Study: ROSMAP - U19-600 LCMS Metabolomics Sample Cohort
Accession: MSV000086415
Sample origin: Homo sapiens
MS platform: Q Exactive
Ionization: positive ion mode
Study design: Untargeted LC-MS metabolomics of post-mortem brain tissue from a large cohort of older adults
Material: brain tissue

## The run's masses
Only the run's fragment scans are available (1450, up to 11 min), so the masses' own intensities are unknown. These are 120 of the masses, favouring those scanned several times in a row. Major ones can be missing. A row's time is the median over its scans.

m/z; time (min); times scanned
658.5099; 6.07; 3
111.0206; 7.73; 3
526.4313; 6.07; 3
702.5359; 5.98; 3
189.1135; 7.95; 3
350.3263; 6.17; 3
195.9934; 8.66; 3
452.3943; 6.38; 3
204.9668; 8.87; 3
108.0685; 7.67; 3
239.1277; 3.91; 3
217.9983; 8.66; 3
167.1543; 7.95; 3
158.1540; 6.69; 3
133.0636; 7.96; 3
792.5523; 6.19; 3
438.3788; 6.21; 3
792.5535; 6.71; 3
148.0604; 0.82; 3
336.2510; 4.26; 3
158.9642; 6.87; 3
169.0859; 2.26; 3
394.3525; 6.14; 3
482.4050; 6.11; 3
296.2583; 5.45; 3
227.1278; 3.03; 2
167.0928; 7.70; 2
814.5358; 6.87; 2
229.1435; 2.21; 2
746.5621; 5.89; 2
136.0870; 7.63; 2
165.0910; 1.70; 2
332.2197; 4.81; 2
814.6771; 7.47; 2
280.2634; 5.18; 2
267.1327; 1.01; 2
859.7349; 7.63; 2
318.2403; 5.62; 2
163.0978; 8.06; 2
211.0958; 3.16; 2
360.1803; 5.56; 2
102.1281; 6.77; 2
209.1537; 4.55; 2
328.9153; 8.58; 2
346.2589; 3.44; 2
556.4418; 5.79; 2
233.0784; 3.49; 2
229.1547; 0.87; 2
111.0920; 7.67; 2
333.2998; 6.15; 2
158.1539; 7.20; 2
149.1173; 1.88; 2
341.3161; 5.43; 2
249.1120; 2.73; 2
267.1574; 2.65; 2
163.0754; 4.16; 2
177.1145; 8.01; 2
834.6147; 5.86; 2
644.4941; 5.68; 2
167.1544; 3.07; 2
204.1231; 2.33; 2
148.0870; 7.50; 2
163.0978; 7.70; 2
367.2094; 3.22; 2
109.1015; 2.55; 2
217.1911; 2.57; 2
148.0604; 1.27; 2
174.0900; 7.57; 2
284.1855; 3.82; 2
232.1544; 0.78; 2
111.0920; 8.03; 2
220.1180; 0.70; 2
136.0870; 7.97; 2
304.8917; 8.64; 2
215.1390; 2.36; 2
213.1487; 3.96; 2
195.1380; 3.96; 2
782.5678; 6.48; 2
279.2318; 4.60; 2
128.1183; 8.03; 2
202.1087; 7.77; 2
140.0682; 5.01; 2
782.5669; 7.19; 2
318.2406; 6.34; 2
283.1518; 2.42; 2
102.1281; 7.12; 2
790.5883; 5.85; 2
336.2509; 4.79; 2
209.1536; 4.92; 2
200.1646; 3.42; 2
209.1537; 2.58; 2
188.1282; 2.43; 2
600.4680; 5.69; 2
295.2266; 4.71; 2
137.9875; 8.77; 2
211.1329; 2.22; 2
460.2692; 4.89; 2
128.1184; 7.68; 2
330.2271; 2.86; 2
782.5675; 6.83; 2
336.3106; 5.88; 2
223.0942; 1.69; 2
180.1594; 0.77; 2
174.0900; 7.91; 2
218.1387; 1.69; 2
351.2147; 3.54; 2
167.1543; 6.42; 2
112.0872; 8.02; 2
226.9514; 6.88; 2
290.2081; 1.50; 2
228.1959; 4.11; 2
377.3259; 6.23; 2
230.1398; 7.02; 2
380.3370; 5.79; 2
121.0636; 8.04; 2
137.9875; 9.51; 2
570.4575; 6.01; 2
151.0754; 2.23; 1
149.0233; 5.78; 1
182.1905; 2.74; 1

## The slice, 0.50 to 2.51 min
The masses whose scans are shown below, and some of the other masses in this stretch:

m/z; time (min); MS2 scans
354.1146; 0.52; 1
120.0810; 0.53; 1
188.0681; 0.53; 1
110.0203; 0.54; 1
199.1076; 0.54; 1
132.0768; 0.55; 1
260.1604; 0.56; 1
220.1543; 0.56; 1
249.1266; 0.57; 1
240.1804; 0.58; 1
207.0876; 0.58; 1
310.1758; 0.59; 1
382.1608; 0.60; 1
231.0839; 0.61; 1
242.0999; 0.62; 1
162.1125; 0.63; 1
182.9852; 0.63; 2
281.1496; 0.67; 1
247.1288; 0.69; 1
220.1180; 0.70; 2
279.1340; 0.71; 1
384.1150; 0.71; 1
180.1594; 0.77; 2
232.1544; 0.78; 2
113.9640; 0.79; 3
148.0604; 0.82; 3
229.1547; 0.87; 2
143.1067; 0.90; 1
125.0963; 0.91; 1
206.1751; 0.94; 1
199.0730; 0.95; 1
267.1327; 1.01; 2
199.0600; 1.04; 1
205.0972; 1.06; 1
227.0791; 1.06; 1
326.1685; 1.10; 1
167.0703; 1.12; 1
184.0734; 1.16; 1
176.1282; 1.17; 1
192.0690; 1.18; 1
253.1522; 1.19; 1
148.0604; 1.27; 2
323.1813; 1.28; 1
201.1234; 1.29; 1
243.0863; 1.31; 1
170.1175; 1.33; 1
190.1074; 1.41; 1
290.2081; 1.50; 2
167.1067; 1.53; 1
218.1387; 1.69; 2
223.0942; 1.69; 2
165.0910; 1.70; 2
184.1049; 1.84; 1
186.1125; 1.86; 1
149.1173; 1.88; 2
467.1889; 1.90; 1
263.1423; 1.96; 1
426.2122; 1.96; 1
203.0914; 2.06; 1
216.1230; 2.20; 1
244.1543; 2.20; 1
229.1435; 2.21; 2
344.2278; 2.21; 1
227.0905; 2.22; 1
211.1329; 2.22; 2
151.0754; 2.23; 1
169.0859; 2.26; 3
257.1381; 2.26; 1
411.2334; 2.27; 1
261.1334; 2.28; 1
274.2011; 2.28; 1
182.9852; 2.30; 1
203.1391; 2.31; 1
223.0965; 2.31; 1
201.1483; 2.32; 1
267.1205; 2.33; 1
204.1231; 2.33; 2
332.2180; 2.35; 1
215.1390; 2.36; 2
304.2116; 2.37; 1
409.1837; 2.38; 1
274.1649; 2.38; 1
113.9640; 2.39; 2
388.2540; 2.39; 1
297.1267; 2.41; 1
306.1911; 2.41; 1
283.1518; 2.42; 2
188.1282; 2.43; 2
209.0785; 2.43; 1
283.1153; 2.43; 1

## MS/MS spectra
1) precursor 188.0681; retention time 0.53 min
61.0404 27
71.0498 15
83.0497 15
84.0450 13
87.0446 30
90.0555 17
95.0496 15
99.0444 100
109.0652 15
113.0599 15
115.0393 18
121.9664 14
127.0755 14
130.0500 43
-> Ion formula probably C9H11NNaO2+. This ion alone may not settle the call.
Peaks:
m/z 71.0498 C4H7O+
m/z 83.0497 C5H7O+
m/z 84.0450 C4H6NO+
m/z 87.0446 C4H7O2+
m/z 90.0555 C3H8NO2+
m/z 95.0496 C6H7O+
m/z 99.0444 C5H7O2+
m/z 109.0652 C7H9O+
m/z 113.0599 C6H9O2+
m/z 115.0393 C6H6NNa+•

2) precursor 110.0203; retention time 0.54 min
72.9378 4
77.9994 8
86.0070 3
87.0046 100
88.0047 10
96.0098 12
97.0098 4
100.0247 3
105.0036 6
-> Reads as inorganic or metal-containing ion. A better scan would help confirm this.

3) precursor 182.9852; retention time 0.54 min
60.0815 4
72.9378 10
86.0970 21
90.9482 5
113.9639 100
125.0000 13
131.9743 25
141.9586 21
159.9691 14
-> Reads as inorganic or metal-containing ion.

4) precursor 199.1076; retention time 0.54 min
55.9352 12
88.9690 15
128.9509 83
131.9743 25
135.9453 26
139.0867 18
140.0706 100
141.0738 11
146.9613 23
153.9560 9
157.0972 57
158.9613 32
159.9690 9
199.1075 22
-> Ion C9H15N2O3+, likely [M+H]+ of C9H14N2O3; structure open. Some main peaks are unassigned, so the spectrum may be mixed.

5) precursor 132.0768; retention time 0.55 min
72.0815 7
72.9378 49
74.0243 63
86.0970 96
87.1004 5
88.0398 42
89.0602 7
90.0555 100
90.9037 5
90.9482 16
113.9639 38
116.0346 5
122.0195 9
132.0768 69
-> Likely Creatine, CN(CC(=O)O)C(=N)N (C4H9N3O2, [M+H]+). Class: Carboxylic acids and derivatives.
Chance of each structure for C4H9N3O2 [M+H]+:
0.83 Creatine, CN(CC(=O)O)C(=N)N
0.17 something else
Peaks:
m/z 74.0243 C2H4NO2+
m/z 88.0398 C3H6NO2+
m/z 90.0555 C3H8NO2+
m/z 132.0768 precursor

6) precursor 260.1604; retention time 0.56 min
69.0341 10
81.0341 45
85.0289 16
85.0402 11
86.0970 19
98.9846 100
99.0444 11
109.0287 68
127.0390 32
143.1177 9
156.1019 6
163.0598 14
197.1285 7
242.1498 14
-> Ion C11H22N3O4+, likely [M+H]+ of C11H21N3O4; structure open. Class: Carboxylic acids and derivatives.
Chance of each structure for C11H21N3O4 [M+H]+:
0.14 Gln-Leu, CC(C)CC(NC(=O)C(N)CCC(N)=O)C(=O)O
0.86 something else
Peaks:
m/z 69.0341 C4H5O+
m/z 81.0341 C5H5O+
m/z 85.0289 C4H5O2+
m/z 85.0402 C3H5N2O+
m/z 86.0970 C5H12N+
m/z 99.0444 C5H7O2+
m/z 109.0287 C6H5O2+
m/z 127.0390 C6H7O3+
m/z 143.1177 C7H15N2O+
m/z 156.1019 C8H14NO2+
m/z 197.1285 C10H17N2O2+
m/z 242.1498 C11H20N3O3+

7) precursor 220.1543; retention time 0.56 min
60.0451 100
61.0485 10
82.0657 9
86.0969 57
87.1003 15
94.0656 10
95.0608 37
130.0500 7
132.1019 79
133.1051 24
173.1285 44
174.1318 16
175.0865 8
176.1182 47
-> Ion C10H22NO4+, likely [M+H]+ of C10H21NO4; structure open.
Peaks:
m/z 60.0451 C2H6NO+
m/z 82.0657 C5H8N+
m/z 86.0969 C5H12N+
m/z 94.0656 C6H8N+
m/z 132.1019 C6H14NO2+

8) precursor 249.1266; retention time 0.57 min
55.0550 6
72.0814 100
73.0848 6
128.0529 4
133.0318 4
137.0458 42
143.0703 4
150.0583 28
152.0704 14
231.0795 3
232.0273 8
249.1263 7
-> Likely CSCCC(NC(=O)C(N)C(C)C)C(=O)O or a close isomer (C10H20N2O3S, [M+H]+). Class: Carboxylic acids and derivatives.
Peaks:
m/z 55.0550 C4H7+
m/z 72.0814 C4H10N+
m/z 150.0583 C5H12NO2S+
m/z 152.0704 C8H10NO2+
m/z 249.1263 precursor

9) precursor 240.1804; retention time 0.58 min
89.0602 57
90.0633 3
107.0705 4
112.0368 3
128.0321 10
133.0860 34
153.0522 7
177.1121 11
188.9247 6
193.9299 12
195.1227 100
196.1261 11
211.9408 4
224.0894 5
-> [M+NH4]+ of C10H22O5; best candidate, uncertain: 3,6,9,12-Tetraoxatetradecan-1-ol, CCOCCOCCOCCOCCO. Class: Organooxygen compounds.
Chance of each structure for C10H22O5 [M+NH4]+:
0.60 3,6,9,12-Tetraoxatetradecan-1-ol, CCOCCOCCOCCOCCO
0.40 something else
Peaks:
m/z 89.0602 C4H9O2+
m/z 177.1121 C8H17O4+
m/z 195.1227 C8H19O5+

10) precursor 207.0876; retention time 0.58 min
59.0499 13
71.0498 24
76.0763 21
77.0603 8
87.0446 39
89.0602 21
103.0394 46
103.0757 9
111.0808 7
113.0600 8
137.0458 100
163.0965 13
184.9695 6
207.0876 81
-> Ion C9H11N4O2+, likely [M+H]+ of C9H10N4O2; structure open.
Chance of each structure for C9H10N4O2 [M+H]+:
0.09 CC(=O)CCn1cnc2c(=O)[nH]cnc21 (in silico)
0.05 CC(=O)CCn1cnc2nc[nH]c(=O)c21 (in silico)
0.04 9-(oxolan-2-yl)-1H-purin-6-one, O=c1[nH]cnc2c1ncn2C1CCCO1
0.03 9-[(Z)-4-hydroxybut-2-enyl]-1H-purin-6-one, O=c1[nH]cnc2c1ncn2CC=CCO
0.79 something else
Peaks:
m/z 59.0499 C3H7O+
m/z 71.0498 C4H7O+
m/z 87.0446 C4H7O2+
m/z 111.0808 C7H11O+
m/z 113.0600 C6H9O2+
m/z 137.0458 C5H5N4O+
m/z 207.0876 precursor

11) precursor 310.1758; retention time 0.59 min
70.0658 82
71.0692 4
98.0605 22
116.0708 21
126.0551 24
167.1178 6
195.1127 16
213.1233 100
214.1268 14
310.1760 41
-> Likely Pro-Pro-Pro, O=C(O)C1CCCN1C(=O)C1CCCN1C(=O)C1CCCN1 or a close isomer (C15H23N3O4, [M+H]+). Class: Polypeptides.
Peaks:
m/z 70.0658 C4H8N+
m/z 98.0605 C5H8NO+
m/z 116.0708 C5H10NO2+
m/z 126.0551 C6H8NO2+
m/z 167.1178 C9H15N2O+
m/z 195.1127 C10H15N2O2+
m/z 213.1233 C10H17N2O3+
m/z 310.1760 precursor

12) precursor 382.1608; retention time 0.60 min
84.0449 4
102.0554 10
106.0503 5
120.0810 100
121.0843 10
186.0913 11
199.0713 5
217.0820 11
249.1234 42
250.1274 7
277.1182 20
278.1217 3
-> Likely Phe-Glu-Ser, NC(Cc1ccccc1)C(=O)NC(CCC(=O)O)C(=O)NC(CO)C(=O)O or a close isomer (C17H23N3O7, [M+H]+).
Peaks:
m/z 102.0554 C4H8NO2+
m/z 106.0503 C3H8NO3+
m/z 120.0810 C8H10N+
m/z 186.0913 C12H12NO+
m/z 199.0713 C8H11N2O4+
m/z 217.0820 C8H13N2O5+
m/z 249.1234 C13H17N2O3+
m/z 277.1182 C14H17N2O4+

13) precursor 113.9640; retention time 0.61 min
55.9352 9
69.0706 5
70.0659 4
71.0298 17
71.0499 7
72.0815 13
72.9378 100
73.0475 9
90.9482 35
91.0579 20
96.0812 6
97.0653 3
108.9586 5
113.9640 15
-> Probably not a sample metabolite as such: iron adduct ion, FeC2H4NO+.

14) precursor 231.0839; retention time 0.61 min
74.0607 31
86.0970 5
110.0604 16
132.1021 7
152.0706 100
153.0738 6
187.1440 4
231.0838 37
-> Ion formula C8H16NaO6+; adduct and structure open. This ion alone may not settle the call. Some main peaks are unassigned, so the spectrum may be mixed.

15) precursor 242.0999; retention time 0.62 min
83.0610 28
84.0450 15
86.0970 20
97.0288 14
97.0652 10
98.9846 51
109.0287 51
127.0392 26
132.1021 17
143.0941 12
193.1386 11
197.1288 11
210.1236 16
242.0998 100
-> Likely pantothenic acid, CC(C)(CO)C(O)C(=O)NCCC(=O)O (C9H17NO5, [M+Na]+).
Chance of each structure for C9H17NO5 [M+Na]+:
0.76 pantothenic acid, CC(C)(CO)C(O)C(=O)NCCC(=O)O
0.24 something else
Peaks:
m/z 84.0450 C4H6NO+
m/z 86.0970 C5H12N+
m/z 97.0288 C5H5O2+
m/z 97.0652 C6H9O+
m/z 109.0287 C6H5O2+
m/z 127.0392 C6H7O3+
m/z 132.1021 C6H14NO2+
m/z 242.0998 precursor

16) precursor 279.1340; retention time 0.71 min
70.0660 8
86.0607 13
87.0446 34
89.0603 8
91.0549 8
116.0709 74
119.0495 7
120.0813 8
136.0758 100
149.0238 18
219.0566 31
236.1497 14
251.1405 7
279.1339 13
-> Formula C14H18N2O4, ion [M+H]+. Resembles tyrosyl-proline (NC(Cc1ccc(O)cc1)C(=O)N1CCCC1C(=O)O) but not peak for peak; possibly an isomer. Belongs to Organic acids and derivatives > Carboxylic acids and derivatives.
Peaks:
m/z 70.0660 C4H8N+
m/z 91.0549 C7H7+
m/z 116.0709 C5H10NO2+
m/z 119.0495 C8H7O+
m/z 136.0758 C8H10NO+
m/z 149.0238 C8H5O3+
m/z 279.1339 precursor

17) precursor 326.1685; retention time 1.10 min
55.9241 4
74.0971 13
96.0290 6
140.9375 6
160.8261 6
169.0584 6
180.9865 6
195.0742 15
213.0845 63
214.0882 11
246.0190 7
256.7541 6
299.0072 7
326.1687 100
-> Ion C13H25N3NaO5+, likely [M+Na]+ of C13H25N3O5; structure open.
Peaks:
m/z 74.0971 C4H12N+
m/z 96.0290 CH6NO4+
m/z 169.0584 C5H10N2NaO3+
m/z 195.0742 C7H12N2NaO3+
m/z 213.0845 C7H14N2NaO4+
m/z 326.1687 precursor

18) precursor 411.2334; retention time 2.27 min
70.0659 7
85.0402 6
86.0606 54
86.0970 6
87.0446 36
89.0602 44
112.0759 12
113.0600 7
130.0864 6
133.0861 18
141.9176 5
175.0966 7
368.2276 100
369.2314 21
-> Formula candidates: C17H35N2O9+, score 0.48. Mass differences fit HNCO to 368.2276. Small ions: 133.0861 C6H13O3+, 130.0864 C6H12NO2+, 113.0600 C6H9O2+, 112.0759 C6H10NO+, 89.0602 C4H9O2+, 87.0446 C4H7O2+, 86.0970 C5H12N+, 86.0606 C4H8NO+, 85.0402 C3H5N2O+. Possible markers: 133.0861 (polyethylene glycol unit), 89.0602 (polyethylene glycol unit).

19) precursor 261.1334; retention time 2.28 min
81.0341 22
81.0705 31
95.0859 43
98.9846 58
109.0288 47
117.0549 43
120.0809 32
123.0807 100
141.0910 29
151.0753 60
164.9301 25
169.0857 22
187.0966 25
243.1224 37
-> Mass differences fit H2O to 243.1224, C6H12O6 to 81.0705. Small ions: 141.0910 C8H13O2+, 123.0807 C8H11O+, 120.0809 C8H10N+, 117.0549 C5H9O3+, 95.0859 C7H11+, 81.0705 C6H9+. Possible markers: 120.0809 (phenylalanine immonium).

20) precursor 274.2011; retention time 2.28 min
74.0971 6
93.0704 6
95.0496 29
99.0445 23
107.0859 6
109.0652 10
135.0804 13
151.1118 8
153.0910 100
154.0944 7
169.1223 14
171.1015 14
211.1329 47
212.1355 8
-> Ion formula probably C14H28NO4+.
Peaks:
m/z 93.0704 C7H9+
m/z 95.0496 C6H7O+
m/z 99.0445 C5H7O2+
m/z 107.0859 C8H11+
m/z 109.0652 C7H9O+
m/z 135.0804 C9H11O+
m/z 169.1223 C10H17O2+
m/z 171.1015 C9H15O3+
m/z 211.1329 C12H19O3+

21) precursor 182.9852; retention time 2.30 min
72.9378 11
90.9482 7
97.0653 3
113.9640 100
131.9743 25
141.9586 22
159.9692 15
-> Reads as inorganic or metal-containing ion.

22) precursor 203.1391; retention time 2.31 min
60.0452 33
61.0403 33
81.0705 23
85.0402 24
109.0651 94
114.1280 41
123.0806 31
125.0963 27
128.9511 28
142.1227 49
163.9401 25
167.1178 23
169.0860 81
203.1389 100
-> Ion formula probably C9H19N2O3+.
Peaks:
m/z 60.0452 C2H6NO+
m/z 81.0705 C6H9+
m/z 85.0402 C3H5N2O+
m/z 109.0651 C7H9O+
m/z 114.1280 C7H16N+
m/z 123.0806 C8H11O+
m/z 125.0963 C8H13O+
m/z 142.1227 C8H16NO+
m/z 167.1178 C9H15N2O+
m/z 203.1389 precursor

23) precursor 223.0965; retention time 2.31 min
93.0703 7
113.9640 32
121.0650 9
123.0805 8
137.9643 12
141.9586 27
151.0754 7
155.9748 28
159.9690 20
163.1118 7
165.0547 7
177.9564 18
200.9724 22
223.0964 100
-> Ion formula probably C12H15O4+. This spectrum alone may not be enough to confirm it. Some main peaks are unassigned, so the spectrum may be mixed.

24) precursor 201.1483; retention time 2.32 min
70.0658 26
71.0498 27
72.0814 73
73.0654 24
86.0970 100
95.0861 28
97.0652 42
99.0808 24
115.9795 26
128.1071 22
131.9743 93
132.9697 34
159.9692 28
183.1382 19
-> Mass differences fit H2O to 183.1382. Small ions: 128.1071 C7H14NO+, 99.0808 C6H11O+, 97.0652 C6H9O+, 95.0861 C7H11+.

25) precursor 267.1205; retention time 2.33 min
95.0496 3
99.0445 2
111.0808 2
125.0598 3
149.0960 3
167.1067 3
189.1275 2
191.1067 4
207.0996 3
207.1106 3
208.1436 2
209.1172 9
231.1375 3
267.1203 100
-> Ion C12H20NaO5+, likely [M+Na]+ of C12H20O5; structure open. A better scan would help confirm this.
Peaks:
m/z 95.0496 C6H7O+
m/z 99.0445 C5H7O2+
m/z 111.0808 C7H11O+
m/z 125.0598 C7H9O2+
m/z 149.0960 C10H13O+
m/z 167.1067 C10H15O2+
m/z 191.1067 C12H15O2+
m/z 207.0996 C10H16NaO3+
m/z 209.1172 C12H17O3+
m/z 267.1203 precursor

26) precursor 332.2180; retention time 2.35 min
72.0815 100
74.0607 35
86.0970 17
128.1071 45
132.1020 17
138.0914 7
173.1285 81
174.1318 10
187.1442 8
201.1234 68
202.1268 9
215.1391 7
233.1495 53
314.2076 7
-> Ion C15H30N3O5+, likely [M+H]+ of C15H29N3O5; structure open. Class: Polypeptides.
Chance of each structure for C15H29N3O5 [M+H]+:
0.16 Val-Thr-Leu, CC(C)CC(NC(=O)C(NC(=O)C(N)C(C)C)C(C)O)C(=O)O
0.06 Val-Thr-Ile, CCC(C)C(NC(=O)C(NC(=O)C(N)C(C)C)C(C)O)C(=O)O
0.78 something else
Peaks:
m/z 72.0815 C4H10N+
m/z 74.0607 C3H8NO+
m/z 86.0970 C5H12N+
m/z 128.1071 C7H14NO+
m/z 132.1020 C6H14NO2+
m/z 138.0914 C8H12NO+
m/z 173.1285 C8H17N2O2+
m/z 187.1442 C9H19N2O2+
m/z 201.1234 C9H17N2O3+
m/z 215.1391 C10H19N2O3+
m/z 233.1495 C10H21N2O4+
m/z 314.2076 C15H28N3O4+

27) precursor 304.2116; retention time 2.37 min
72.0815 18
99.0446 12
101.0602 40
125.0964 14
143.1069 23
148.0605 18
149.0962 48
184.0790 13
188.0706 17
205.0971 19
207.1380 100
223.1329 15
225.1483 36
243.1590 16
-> Ion formula probably C15H30NO5+.
Peaks:
m/z 72.0815 C4H10N+
m/z 99.0446 C5H7O2+
m/z 101.0602 C5H9O2+
m/z 125.0964 C8H13O+
m/z 143.1069 C8H15O2+
m/z 148.0605 C5H10NO4+
m/z 149.0962 C10H13O+
m/z 207.1380 C13H19O2+
m/z 223.1329 C13H19O3+
m/z 225.1483 C13H21O3+
m/z 243.1590 C13H23O4+

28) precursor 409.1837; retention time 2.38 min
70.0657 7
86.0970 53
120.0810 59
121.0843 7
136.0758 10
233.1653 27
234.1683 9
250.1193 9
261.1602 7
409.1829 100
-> Small ions: 136.0758 C8H10NO+, 120.0810 C8H10N+, 86.0970 C5H12N+. Possible markers: 136.0758 (tyrosine immonium), 120.0810 (phenylalanine immonium), 86.0970 (leucine or isoleucine immonium).

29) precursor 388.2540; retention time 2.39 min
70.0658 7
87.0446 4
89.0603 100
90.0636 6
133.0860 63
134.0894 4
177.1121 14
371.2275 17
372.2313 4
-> Likely Octaethylene glycol, OCCOCCOCCOCCOCCOCCOCCOCCO (C16H34O9, [M+NH4]+).
Chance of each structure for C16H34O9 [M+NH4]+:
0.90 Octaethylene glycol, OCCOCCOCCOCCOCCOCCOCCOCCO
0.10 something else
Peaks:
m/z 87.0446 C4H7O2+
m/z 89.0603 C4H9O2+ (*CCOCCO)
m/z 133.0860 C6H13O3+ (*CCOCCOCCO)
m/z 177.1121 C8H17O4+ (*CCOCCOCCOCCO)
m/z 371.2275 C16H35O9+

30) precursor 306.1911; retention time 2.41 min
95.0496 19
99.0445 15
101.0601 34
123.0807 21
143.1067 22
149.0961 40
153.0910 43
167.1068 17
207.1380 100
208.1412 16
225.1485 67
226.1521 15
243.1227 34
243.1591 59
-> Ion C14H28NO6+, likely [M+NH4]+ of C14H24O6; structure open.
Peaks:
m/z 95.0496 C6H7O+
m/z 99.0445 C5H7O2+
m/z 101.0601 C5H9O2+
m/z 123.0807 C8H11O+
m/z 143.1067 C8H15O2+
m/z 149.0961 C10H13O+
m/z 153.0910 C9H13O2+
m/z 167.1068 C10H15O2+
m/z 207.1380 C13H19O2+
m/z 225.1485 C13H21O3+
m/z 243.1227 C12H19O5+
m/z 243.1591 C13H23O4+

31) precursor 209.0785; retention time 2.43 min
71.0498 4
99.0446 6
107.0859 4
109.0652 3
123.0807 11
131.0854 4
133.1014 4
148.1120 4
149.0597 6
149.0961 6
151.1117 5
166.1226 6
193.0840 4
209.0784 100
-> Small ions: 123.0807 C8H11O+, 109.0652 C7H9O+, 107.0859 C8H11+, 99.0446 C5H7O2+.

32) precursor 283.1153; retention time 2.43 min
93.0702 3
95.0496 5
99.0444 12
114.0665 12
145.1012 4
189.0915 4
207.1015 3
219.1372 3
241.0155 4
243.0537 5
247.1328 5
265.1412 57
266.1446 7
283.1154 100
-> Ion formula C12H20NaO6+; adduct and structure open. This ion alone may not settle the call.

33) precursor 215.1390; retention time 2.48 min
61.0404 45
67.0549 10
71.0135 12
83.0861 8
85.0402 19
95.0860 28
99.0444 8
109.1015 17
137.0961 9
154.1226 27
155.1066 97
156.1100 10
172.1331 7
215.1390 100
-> [M+H]+ of C10H18N2O3; best candidate, uncertain: Dethiobiotin, CC1NC(=O)NC1CCCCCC(=O)O.
Chance of each structure for C10H18N2O3 [M+H]+:
0.59 Dethiobiotin, CC1NC(=O)NC1CCCCCC(=O)O
0.41 something else
Peaks:
m/z 67.0549 C5H7+
m/z 71.0135 C3H3O2+
m/z 83.0861 C6H11+
m/z 85.0402 C3H5N2O+
m/z 95.0860 C7H11+
m/z 99.0444 C5H7O2+
m/z 109.1015 C8H13+
m/z 137.0961 C9H13O+
m/z 154.1226 C9H16NO+
m/z 155.1066 C9H15O2+
m/z 172.1331 C9H18NO2+
m/z 215.1390 precursor

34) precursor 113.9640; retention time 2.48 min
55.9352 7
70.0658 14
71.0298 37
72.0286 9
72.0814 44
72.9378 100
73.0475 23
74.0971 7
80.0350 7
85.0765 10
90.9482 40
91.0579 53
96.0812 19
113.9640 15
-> Probably not a sample metabolite as such: iron adduct ion, FeC2H4NO+.

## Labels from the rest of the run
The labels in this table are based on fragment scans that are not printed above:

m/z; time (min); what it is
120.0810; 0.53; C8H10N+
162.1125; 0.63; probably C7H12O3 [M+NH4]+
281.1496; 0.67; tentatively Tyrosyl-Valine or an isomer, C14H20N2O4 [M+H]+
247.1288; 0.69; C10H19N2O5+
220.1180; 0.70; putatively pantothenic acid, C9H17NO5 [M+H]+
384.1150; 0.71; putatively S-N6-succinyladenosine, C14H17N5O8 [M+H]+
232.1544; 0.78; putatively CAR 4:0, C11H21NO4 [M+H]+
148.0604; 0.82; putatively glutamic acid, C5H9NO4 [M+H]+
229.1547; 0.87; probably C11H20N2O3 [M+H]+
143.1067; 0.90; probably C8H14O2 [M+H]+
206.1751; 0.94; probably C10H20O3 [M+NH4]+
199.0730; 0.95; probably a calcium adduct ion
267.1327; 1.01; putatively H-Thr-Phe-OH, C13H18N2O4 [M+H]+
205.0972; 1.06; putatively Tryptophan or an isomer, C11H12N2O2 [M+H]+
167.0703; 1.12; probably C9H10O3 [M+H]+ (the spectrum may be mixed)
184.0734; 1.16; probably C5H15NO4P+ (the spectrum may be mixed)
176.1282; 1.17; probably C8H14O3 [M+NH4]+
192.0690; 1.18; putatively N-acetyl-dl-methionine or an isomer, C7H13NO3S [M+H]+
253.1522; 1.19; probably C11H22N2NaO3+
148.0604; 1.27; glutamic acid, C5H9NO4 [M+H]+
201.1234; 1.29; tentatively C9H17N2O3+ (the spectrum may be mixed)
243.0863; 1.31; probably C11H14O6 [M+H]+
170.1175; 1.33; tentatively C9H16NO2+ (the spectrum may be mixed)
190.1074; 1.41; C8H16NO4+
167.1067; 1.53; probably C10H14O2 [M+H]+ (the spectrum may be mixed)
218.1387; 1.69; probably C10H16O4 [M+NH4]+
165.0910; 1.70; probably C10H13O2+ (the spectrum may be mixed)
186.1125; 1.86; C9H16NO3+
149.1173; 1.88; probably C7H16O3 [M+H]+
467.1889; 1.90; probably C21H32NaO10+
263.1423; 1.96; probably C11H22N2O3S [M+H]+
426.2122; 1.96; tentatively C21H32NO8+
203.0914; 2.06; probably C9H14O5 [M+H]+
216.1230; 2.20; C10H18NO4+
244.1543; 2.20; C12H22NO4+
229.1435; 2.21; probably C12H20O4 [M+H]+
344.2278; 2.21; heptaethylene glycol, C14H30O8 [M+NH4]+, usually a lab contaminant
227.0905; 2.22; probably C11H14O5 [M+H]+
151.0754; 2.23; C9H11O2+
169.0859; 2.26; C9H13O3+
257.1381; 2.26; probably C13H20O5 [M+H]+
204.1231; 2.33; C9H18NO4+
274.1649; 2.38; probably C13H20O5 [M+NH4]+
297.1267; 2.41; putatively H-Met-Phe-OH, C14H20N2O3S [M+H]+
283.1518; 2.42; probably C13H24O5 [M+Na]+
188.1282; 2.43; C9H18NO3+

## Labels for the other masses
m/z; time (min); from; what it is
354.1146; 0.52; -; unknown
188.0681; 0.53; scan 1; tentatively C9H11NNaO2+
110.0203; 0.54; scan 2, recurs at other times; probably an inorganic or metal-containing ion (perhaps background, or a peak's tail)
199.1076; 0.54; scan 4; probably C9H14N2O3 [M+H]+ (the spectrum may be mixed)
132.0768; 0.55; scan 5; likely Creatine, C4H9N3O2 [M+H]+
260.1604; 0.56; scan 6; probably C11H21N3O4 [M+H]+
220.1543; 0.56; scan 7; probably C10H21NO4 [M+H]+
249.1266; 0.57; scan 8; likely CSCCC(NC(=O)C(N)C(C)C)C(=O)O or an isomer, C10H20N2O3S [M+H]+
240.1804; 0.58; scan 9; tentatively 3,6,9,12-Tetraoxatetradecan-1-ol, C10H22O5 [M+NH4]+, usually a lab contaminant
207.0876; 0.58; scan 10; probably C9H10N4O2 [M+H]+
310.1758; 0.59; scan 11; likely Pro-Pro-Pro or an isomer, C15H23N3O4 [M+H]+
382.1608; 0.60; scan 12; likely Phe-Glu-Ser or an isomer, C17H23N3O7 [M+H]+
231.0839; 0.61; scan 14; probably C8H16NaO6+ (the spectrum may be mixed)
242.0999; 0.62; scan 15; likely pantothenic acid, C9H17NO5 [M+Na]+
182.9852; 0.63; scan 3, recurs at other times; probably an inorganic or metal-containing ion (perhaps background, or a peak's tail)
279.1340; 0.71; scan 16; tentatively tyrosyl-proline or an isomer, C14H18N2O4 [M+H]+
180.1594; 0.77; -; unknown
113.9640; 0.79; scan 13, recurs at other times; probably an iron adduct ion (perhaps background, or a peak's tail)
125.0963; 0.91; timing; probably [M+H-H2O]+ of the molecule that gives 143.1067 (C8H14O2)
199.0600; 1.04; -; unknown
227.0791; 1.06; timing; probably [M+Na]+ of the molecule that gives 205.0972 (putatively Tryptophan or an isomer)
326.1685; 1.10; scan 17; probably C13H25N3O5 [M+Na]+
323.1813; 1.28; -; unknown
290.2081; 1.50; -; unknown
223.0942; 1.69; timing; probably [M+Na]+ of the molecule that gives 218.1387 (C10H16O4)
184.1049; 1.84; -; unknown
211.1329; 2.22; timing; probably [M+H-H2O]+ of the molecule that gives 229.1435 (C12H20O4)
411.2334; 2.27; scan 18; unknown
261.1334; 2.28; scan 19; unknown
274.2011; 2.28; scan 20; tentatively C14H28NO4+
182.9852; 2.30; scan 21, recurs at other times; probably an inorganic or metal-containing ion (perhaps background, or a peak's tail)
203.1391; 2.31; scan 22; tentatively C9H19N2O3+
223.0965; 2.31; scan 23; tentatively C12H15O4+ (the spectrum may be mixed)
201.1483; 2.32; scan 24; unknown
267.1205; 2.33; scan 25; probably C12H20O5 [M+Na]+
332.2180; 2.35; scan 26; probably C15H29N3O5 [M+H]+
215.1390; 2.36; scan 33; tentatively Dethiobiotin, C10H18N2O3 [M+H]+
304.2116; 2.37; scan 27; tentatively C15H30NO5+
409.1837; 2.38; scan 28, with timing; probably [M+K]+ of the molecule that gives 388.2540 (likely Octaethylene glycol), usually a lab contaminant
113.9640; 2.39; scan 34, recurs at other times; probably an iron adduct ion (perhaps background, or a peak's tail)
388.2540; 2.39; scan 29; likely Octaethylene glycol, C16H34O9 [M+NH4]+, usually a lab contaminant
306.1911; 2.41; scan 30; probably C14H24O6 [M+NH4]+
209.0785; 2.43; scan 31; unknown
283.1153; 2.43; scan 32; probably C12H20NaO6+

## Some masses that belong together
- At 0.90 min, 2 masses probably come from one molecule, C8H14O2: 143.1067 [M+H]+ and 125.0963 [M+H-H2O]+.
- At 1.06 min, 2 masses probably come from one molecule, putatively Tryptophan or an isomer (C11H12N2O2): 205.0972 [M+H]+ and 227.0791 [M+Na]+.
- At 1.69 min, 2 masses probably come from one molecule, C10H16O4: 218.1387 [M+NH4]+ and 223.0942 [M+Na]+.
- At 2.21 min, 2 masses probably come from one molecule, C12H20O4: 229.1435 [M+H]+ and 211.1329 [M+H-H2O]+.
- At 2.39 min, 2 masses probably come from one molecule, likely Octaethylene glycol (C16H34O9), usually a lab contaminant: 388.2540 [M+NH4]+ and 409.1837 [M+K]+.